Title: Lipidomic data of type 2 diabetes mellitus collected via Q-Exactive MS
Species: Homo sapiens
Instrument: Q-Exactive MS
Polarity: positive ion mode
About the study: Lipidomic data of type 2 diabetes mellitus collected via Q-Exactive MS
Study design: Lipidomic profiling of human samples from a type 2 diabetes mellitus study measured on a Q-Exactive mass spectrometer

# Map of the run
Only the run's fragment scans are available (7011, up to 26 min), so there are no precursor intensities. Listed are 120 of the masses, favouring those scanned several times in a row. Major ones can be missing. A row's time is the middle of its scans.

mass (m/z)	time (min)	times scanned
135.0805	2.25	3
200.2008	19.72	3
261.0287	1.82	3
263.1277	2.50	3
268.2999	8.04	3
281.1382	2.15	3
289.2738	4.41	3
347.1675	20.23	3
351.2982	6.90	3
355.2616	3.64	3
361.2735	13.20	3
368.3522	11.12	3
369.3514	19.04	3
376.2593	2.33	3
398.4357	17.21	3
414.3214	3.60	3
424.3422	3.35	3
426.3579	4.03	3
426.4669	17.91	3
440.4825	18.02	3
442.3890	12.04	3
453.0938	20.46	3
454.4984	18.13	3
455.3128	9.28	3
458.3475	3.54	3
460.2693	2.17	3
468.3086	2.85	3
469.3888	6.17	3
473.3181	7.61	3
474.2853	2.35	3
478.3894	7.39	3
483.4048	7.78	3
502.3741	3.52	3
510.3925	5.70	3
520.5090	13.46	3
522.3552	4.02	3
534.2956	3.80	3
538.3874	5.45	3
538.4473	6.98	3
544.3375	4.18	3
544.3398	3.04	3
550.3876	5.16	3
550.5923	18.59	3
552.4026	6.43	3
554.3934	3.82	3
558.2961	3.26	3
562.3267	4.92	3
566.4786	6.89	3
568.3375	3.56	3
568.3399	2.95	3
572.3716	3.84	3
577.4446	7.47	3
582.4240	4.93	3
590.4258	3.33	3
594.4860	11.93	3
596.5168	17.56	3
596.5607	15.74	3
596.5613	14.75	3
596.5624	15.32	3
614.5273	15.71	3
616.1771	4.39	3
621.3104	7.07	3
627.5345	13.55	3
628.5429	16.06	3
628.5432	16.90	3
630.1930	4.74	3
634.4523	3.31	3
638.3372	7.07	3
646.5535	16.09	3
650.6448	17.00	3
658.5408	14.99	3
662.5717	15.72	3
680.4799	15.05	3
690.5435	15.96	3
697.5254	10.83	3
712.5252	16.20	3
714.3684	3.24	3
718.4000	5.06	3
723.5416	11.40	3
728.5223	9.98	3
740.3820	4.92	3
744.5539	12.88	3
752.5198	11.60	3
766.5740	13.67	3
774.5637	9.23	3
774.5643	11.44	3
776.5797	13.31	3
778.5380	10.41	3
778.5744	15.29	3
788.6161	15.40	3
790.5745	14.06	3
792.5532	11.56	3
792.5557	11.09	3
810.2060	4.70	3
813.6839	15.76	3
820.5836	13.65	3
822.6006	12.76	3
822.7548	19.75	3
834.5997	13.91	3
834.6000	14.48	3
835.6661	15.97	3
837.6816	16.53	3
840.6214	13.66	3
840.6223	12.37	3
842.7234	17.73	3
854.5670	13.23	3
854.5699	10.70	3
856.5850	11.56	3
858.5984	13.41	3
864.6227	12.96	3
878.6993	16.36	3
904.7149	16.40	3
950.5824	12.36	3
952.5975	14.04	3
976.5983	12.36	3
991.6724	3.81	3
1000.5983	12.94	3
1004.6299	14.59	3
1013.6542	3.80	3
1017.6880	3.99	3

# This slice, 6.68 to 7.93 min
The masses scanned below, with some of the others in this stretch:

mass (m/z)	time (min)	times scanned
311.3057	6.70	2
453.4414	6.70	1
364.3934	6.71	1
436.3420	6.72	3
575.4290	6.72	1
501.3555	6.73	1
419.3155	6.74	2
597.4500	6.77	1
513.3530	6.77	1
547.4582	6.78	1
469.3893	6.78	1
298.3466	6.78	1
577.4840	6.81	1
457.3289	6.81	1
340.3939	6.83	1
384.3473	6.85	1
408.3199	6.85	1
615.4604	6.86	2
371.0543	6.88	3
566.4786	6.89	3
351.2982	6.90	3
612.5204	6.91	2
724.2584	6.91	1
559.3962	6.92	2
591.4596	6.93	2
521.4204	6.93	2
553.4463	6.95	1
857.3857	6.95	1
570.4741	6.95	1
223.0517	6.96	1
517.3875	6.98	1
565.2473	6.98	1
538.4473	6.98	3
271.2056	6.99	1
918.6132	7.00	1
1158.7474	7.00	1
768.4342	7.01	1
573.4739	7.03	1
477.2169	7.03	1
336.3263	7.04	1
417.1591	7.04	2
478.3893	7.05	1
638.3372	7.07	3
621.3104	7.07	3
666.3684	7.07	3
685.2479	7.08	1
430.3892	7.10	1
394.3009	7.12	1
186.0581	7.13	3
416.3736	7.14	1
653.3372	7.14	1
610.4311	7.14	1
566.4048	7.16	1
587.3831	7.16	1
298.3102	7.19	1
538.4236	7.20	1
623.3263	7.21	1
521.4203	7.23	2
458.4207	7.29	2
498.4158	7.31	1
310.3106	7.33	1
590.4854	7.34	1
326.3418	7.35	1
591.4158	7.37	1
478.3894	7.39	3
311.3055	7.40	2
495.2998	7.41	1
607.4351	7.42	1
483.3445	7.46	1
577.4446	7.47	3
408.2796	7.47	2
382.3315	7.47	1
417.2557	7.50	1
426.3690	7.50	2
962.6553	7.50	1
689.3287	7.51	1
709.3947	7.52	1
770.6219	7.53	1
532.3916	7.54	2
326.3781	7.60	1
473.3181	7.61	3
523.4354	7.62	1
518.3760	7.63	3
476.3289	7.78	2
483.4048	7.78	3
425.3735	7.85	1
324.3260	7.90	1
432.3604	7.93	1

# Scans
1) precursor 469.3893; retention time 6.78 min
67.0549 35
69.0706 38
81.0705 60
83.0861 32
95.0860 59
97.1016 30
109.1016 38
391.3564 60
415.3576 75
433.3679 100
C28H53O5+; most likely C28H52O5 as [M+H]+. No structure assigned. (p = 0.78).
Peak formulas, by exact mass: 67.0549 C5H7+ | 69.0706 C5H9+ | 81.0705 C6H9+ | 83.0861 C6H11+ | 95.0860 C7H11+ | 97.1016 C7H13+ | 109.1016 C8H13+ | 415.3576 C28H47O2+ (loss of 3 H2O) | 433.3679 C28H49O3+ (loss of 2 H2O)

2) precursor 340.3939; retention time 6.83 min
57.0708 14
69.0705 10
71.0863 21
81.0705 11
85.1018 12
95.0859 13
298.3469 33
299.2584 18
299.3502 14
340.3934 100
Composition C23H50N+; not identified further. (p = 0.97).
Peak formulas, by exact mass: 57.0708 C4H9+ | 69.0705 C5H9+ | 71.0863 C5H11+ | 85.1018 C6H13+ | 298.3469 C20H44N+ (loss of C3H6) | 340.3934 precursor

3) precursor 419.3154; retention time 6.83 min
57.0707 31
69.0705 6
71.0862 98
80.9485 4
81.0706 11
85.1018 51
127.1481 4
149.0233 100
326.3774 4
C26H43O4+; most likely C26H42O4 as [M+H]+. No structure assigned. (p = 0.96).
Peak formulas, by exact mass: 57.0707 C4H9+ | 69.0705 C5H9+ | 71.0862 C5H11+ | 81.0706 C6H9+ | 85.1018 C6H13+ | 127.1481 C9H19+ | 149.0233 C8H5O3+

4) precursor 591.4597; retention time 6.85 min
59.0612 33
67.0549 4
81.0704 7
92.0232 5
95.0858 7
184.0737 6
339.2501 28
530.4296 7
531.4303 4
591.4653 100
By mass alone: 95.0858 C7H11+, 81.0704 C6H9+, 67.0549 C5H7+.

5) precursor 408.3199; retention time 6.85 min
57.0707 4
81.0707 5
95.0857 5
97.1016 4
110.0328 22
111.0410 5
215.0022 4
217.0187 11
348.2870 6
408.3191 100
By mass alone: 97.1016 C7H13+, 95.0857 C7H11+, 81.0707 C6H9+.

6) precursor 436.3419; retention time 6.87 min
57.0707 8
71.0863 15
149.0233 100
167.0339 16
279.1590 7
C26H46NO4+; most likely C26H42O4 as [M+NH4]+. No structure assigned. (p = 0.91).
Ranked candidates for C26H42O4 [M+NH4]+: 11% Dinonyl phthalate, CCCCCCCCCOC(=O)c1ccccc1C(=O)OCCCCCCCCC | 5% Octyl decyl phthalate, CCCCCCCCCCOC(=O)c1ccccc1C(=O)OCCCCCCCC | 4% 1-O-heptyl 2-O-undecyl benzene-1,2-dicarboxylate, CCCCCCCCCCCOC(=O)c1ccccc1C(=O)OCCCCCCC | 3% bis(2-ethylheptyl) benzene-1,2-dicarboxylate, CCCCCC(CC)COC(=O)c1ccccc1C(=O)OCC(CC)CCCCC | 77% other
Peak formulas, by exact mass: 57.0707 C4H9+ | 71.0863 C5H11+ | 149.0233 C8H5O3+ | 167.0339 C8H7O4+

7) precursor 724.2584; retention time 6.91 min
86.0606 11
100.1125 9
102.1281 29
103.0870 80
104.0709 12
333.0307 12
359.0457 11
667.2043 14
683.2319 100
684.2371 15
By mass alone: 104.0709 C4H10NO2+, 103.0870 C4H11N2O+, 102.1281 C6H16N+, 100.1125 C6H14N+, 86.0606 C4H8NO+.

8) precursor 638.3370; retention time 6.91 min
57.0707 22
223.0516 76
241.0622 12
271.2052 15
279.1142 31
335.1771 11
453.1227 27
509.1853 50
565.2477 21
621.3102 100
Composition C33H54NO7P2+; not identified further.

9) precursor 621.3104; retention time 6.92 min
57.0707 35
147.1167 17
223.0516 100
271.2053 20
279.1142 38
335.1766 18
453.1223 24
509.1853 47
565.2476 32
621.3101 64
C33H51O7P2+; most likely C33H50O7P2 as [M+H]+. No structure assigned.

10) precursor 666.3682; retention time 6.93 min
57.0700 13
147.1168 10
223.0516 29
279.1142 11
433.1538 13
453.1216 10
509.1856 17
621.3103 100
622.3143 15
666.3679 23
By mass alone: 147.1168 C11H15+, 57.0700 C4H9+.

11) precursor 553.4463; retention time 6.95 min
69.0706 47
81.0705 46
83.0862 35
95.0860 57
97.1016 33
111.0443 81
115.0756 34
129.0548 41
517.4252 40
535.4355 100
By mass alone: 129.0548 C6H9O3+, 115.0756 C6H11O2+, 111.0443 C6H7O2+, 97.1016 C7H13+, 95.0860 C7H11+, 83.0862 C6H11+, 81.0705 C6H9+, 69.0706 C5H9+.

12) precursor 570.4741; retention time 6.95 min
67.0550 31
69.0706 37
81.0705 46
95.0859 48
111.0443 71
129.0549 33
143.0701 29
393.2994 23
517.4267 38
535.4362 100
By mass alone: 129.0549 C6H9O3+, 111.0443 C6H7O2+, 95.0859 C7H11+, 81.0705 C6H9+, 69.0706 C5H9+, 67.0550 C5H7+. Formula candidates: C33H64NO6+, score 0.48.

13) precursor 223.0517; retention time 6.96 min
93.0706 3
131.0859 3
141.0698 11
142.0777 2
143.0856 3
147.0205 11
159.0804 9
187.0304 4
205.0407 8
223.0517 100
Precursor loses H2O to 205.0407, 2 H2O to 187.0304, HPO3 to 143.0856. By mass alone: 143.0856 C11H11+, 141.0698 C11H9+, 131.0859 C10H11+, 93.0706 C7H9+.

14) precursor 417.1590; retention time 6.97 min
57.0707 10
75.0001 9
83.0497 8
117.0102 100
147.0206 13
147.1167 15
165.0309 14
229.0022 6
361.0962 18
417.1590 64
Tentatively CC(C)(C)c1ccc(OP2OCC3(COP(O)OC3)CO2)c(C(C)(C)C)c1 or a related isomer (C19H30O6P2, [M+H]+). (p = 0.51).
Ranked candidates for C19H30O6P2 [M+H]+: 42% CC(C)(C)c1ccc(OP2OCC3(COP(O)OC3)CO2)c(C(C)(C)C)c1 | 3% CCCCOP1OCC2(CO1)COP(Oc1ccc(C(C)(C)C)cc1)OC2 (in silico) | 55% other
Peak formulas, by exact mass: 57.0707 C4H9+ | 83.0497 C5H7O+ | 147.0206 C5H8O3P+ | 147.1167 C11H15+ | 417.1590 precursor

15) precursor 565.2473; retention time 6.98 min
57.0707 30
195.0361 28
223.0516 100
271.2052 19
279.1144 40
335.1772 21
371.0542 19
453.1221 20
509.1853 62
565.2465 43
Tentative composition C29H43O7P2+.

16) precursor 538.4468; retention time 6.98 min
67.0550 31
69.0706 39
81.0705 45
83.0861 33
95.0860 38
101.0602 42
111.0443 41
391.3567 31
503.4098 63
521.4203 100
Tentative composition C32H60NO5+. A better scan would help confirm this. (p = 0.71).
Peak formulas, by exact mass: 67.0550 C5H7+ | 69.0706 C5H9+ | 81.0705 C6H9+ | 83.0861 C6H11+ | 95.0860 C7H11+ | 101.0602 C5H9O2+ | 111.0443 C6H7O2+ | 503.4098 C32H55O4+ (loss of H2O + NH3) | 521.4203 C32H57O5+ (loss of NH3)

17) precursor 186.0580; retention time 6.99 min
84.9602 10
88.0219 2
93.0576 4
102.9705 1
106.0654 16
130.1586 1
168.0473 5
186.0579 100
Tentative composition C8H12NO2S+. (p = 0.62).
Peak formulas, by exact mass: 88.0219 C3H6NS+ (loss of C5H6O2) | 93.0576 C6H7N+• | 106.0654 C7H8N+ (loss of CH4O2S) | 186.0579 precursor

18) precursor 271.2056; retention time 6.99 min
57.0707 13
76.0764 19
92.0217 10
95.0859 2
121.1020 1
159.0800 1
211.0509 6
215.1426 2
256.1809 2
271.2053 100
Precursor loses C4H8 to 215.1426. By mass alone: 121.1020 C9H13+, 95.0859 C7H11+.

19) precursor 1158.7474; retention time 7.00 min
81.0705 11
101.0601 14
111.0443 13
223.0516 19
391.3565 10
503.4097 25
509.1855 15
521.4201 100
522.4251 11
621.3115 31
By mass alone: 111.0443 C6H7O2+, 101.0601 C5H9O2+, 81.0705 C6H9+.

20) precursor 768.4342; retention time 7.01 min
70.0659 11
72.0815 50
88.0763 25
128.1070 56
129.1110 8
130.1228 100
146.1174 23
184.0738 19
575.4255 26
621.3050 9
By mass alone: 130.1228 C7H16NO+, 128.1070 C7H14NO+, 88.0763 C4H10NO+, 72.0815 C4H10N+, 70.0659 C4H8N+.

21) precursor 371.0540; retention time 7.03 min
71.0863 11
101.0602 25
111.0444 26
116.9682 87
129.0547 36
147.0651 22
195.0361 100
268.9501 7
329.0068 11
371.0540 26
Reads as metal adduct ion. (p = 0.78)

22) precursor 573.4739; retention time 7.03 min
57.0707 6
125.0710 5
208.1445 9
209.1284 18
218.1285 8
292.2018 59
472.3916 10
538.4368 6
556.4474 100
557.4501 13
C34H61N4O3+; most likely C34H57N3O3 as [M+NH4]+. No structure assigned. (p = 0.82).
Ranked candidates for C34H57N3O3 [M+NH4]+: 17% CCCCCCCCC=CCCCCCCCC(=O)Nc1cc(NC(=O)C(C)(C)C)cc(NC(=O)C(C)(C)C)c1 (in silico) | 83% other
Peak formulas, by exact mass: 57.0707 C4H9+ | 125.0710 C6H9N2O+ | 208.1445 C11H18N3O+ | 209.1284 C11H17N2O2+ | 472.3916 C29H50N3O2+ | 538.4368 C34H56N3O2+ (loss of H2O + NH3) | 556.4474 C34H58N3O3+ (loss of NH3)

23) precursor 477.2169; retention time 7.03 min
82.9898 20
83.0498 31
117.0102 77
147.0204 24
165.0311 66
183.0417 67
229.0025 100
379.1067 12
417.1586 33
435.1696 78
By mass alone: 83.0498 C5H7O+.

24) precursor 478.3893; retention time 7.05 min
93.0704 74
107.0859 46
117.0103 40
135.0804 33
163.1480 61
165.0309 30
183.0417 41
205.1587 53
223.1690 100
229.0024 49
Tentative composition C29H52NO4+. (p = 0.52).
Peak formulas, by exact mass: 93.0704 C7H9+ | 107.0859 C8H11+ | 135.0804 C9H11O+ | 163.1480 C12H19+ | 205.1587 C14H21O+ | 223.1690 C14H23O2+

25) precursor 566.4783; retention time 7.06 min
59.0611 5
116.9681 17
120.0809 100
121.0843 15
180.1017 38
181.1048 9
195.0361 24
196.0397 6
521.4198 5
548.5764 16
Tentative composition C34H64NO5+. A better scan would help confirm this. (p = 0.72).
Peak formulas, by exact mass: 180.1017 C10H14NO2+

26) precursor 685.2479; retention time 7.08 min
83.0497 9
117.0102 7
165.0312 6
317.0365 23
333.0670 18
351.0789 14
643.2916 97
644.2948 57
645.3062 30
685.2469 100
By mass alone: 83.0497 C5H7O+.

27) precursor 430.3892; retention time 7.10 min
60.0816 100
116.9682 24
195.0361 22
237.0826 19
Tentative composition C25H52NO4+. (p = 0.51).
Peak formulas, by exact mass: 60.0816 C3H10N+

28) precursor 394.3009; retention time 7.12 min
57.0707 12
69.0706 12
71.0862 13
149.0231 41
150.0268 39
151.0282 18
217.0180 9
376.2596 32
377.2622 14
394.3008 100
By mass alone: 71.0862 C5H11+, 69.0706 C5H9+.

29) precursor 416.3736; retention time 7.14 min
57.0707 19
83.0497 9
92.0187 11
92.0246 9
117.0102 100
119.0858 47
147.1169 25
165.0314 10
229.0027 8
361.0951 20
Tentative composition C24H50NO4+. A better scan would help confirm this. Much of the strong signal is not assigned to this ion.

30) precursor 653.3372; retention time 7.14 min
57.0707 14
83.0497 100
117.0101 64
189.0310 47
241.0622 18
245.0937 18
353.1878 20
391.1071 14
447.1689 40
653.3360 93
By mass alone: 83.0497 C5H7O+.

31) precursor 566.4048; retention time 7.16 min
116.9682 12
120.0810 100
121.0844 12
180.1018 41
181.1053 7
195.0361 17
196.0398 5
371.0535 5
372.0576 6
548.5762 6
Tentative composition C32H56NO7+. The call may need more than this one scan. (p = 0.52).
Peak formulas, by exact mass: 180.1018 C10H14NO2+

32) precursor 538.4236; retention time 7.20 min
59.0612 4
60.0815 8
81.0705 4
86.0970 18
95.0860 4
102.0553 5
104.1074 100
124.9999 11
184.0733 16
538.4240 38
Composition C28H61NO6P+; not identified further. (p = 1.00).
Peak formulas, by exact mass: 60.0815 C3H10N+ | 81.0705 C6H9+ | 86.0970 C5H12N+ | 95.0860 C7H11+ | 102.0553 C4H8NO2+ | 104.1074 C5H14NO+ | 124.9999 C2H6O4P+ | 184.0733 C5H15NO4P+ | 538.4240 precursor

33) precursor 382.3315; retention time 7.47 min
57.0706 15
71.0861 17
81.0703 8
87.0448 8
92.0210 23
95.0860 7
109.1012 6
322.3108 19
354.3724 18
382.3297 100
Precursor loses C2H4O2 to 322.3108. By mass alone: 109.1012 C8H13+, 95.0860 C7H11+, 87.0448 C4H7O2+, 81.0703 C6H9+, 71.0861 C5H11+.

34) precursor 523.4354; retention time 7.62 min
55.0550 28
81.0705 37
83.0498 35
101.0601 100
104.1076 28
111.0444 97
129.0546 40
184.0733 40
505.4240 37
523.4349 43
The ion is best explained as C32H59O5+.
Peak formulas, by exact mass: 55.0550 C4H7+ | 81.0705 C6H9+ | 83.0498 C5H7O+ | 101.0601 C5H9O2+ | 111.0444 C6H7O2+ | 129.0546 C6H9O3+ | 523.4349 precursor

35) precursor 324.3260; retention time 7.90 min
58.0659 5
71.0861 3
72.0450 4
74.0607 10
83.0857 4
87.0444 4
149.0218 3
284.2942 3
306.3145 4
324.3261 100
Composition C21H42NO+; not identified further. (p = 0.90).
Peak formulas, by exact mass: 58.0659 C3H8N+ | 71.0861 C5H11+ | 72.0450 C3H6NO+ | 74.0607 C3H8NO+ | 83.0857 C6H11+ | 324.3261 precursor

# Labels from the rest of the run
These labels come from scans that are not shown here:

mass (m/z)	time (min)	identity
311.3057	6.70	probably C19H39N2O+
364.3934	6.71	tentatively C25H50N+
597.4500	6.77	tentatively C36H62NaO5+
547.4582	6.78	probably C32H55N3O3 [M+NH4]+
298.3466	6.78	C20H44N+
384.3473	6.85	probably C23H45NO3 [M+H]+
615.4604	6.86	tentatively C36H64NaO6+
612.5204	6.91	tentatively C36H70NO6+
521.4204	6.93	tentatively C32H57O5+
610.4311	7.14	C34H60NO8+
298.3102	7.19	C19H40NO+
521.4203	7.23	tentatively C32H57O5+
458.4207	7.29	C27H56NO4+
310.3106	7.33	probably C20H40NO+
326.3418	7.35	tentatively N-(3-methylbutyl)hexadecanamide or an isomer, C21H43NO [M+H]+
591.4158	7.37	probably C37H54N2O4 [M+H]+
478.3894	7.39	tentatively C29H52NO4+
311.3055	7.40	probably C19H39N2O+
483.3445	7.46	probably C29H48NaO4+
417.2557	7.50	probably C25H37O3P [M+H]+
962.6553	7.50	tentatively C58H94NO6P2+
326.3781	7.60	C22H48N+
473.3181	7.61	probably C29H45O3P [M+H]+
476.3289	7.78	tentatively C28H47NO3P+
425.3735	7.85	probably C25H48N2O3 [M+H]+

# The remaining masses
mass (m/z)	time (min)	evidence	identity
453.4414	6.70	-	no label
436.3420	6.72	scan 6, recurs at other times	probably C26H42O4 [M+NH4]+ (perhaps background, or a peak's tail)
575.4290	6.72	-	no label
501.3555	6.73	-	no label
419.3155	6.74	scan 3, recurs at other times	probably C26H42O4 [M+H]+ (perhaps background, or a peak's tail)
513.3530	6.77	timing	probably [M+2Na-H]+ of the molecule that gives 469.3893 (C28H52O5)
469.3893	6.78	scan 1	probably C28H52O5 [M+H]+
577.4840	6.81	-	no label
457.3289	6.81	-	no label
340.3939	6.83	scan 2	C23H50N+
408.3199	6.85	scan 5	no label
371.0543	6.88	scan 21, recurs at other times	probably a metal adduct ion (perhaps background, or a peak's tail)
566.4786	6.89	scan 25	tentatively C34H64NO5+
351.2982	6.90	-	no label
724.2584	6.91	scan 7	no label
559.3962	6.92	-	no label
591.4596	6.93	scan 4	no label
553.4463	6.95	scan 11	no label
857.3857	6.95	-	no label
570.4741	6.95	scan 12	no label
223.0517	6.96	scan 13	no label
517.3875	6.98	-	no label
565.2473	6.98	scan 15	tentatively C29H43O7P2+
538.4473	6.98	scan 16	tentatively C32H60NO5+
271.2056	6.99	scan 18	no label
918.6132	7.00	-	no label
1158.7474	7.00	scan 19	no label
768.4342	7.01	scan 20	no label
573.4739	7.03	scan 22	probably C34H57N3O3 [M+NH4]+
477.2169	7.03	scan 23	no label
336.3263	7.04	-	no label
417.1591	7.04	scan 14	tentatively CC(C)(C)c1ccc(OP2OCC3(COP(O)OC3)CO2)c(C(C)(C)C)c1 or an isomer, C19H30O6P2 [M+H]+, usually a lab contaminant
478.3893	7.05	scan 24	tentatively C29H52NO4+
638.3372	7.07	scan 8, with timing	probably [M+NH4]+ of the molecule that gives 621.3104 (C33H50O7P2)
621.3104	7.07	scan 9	probably C33H50O7P2 [M+H]+
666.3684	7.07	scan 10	no label
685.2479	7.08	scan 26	no label
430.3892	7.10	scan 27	tentatively C25H52NO4+
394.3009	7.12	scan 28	no label
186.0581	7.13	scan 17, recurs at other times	tentatively C8H12NO2S+ (perhaps background, or a peak's tail)
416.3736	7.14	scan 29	tentatively C24H50NO4+ (the spectrum may be mixed)
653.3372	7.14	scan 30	no label
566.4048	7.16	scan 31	tentatively C32H56NO7+
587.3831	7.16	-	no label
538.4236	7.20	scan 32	C28H61NO6P+
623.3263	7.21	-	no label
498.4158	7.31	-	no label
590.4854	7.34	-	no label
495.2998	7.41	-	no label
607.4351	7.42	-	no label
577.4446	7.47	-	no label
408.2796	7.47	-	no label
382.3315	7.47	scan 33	no label
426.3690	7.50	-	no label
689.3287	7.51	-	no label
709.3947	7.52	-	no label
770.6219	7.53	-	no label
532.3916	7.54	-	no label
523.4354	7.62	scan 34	C32H59O5+
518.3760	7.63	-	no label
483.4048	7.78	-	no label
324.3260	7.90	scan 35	C21H42NO+
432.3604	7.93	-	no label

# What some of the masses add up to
- At 6.78 min, 2 masses probably come from one molecule, C28H52O5: 469.3893 [M+H]+ and 513.3530 [M+2Na-H]+.
- At 7.07 min, 2 masses probably come from one molecule, C33H50O7P2: 621.3104 [M+H]+ and 638.3372 [M+NH4]+.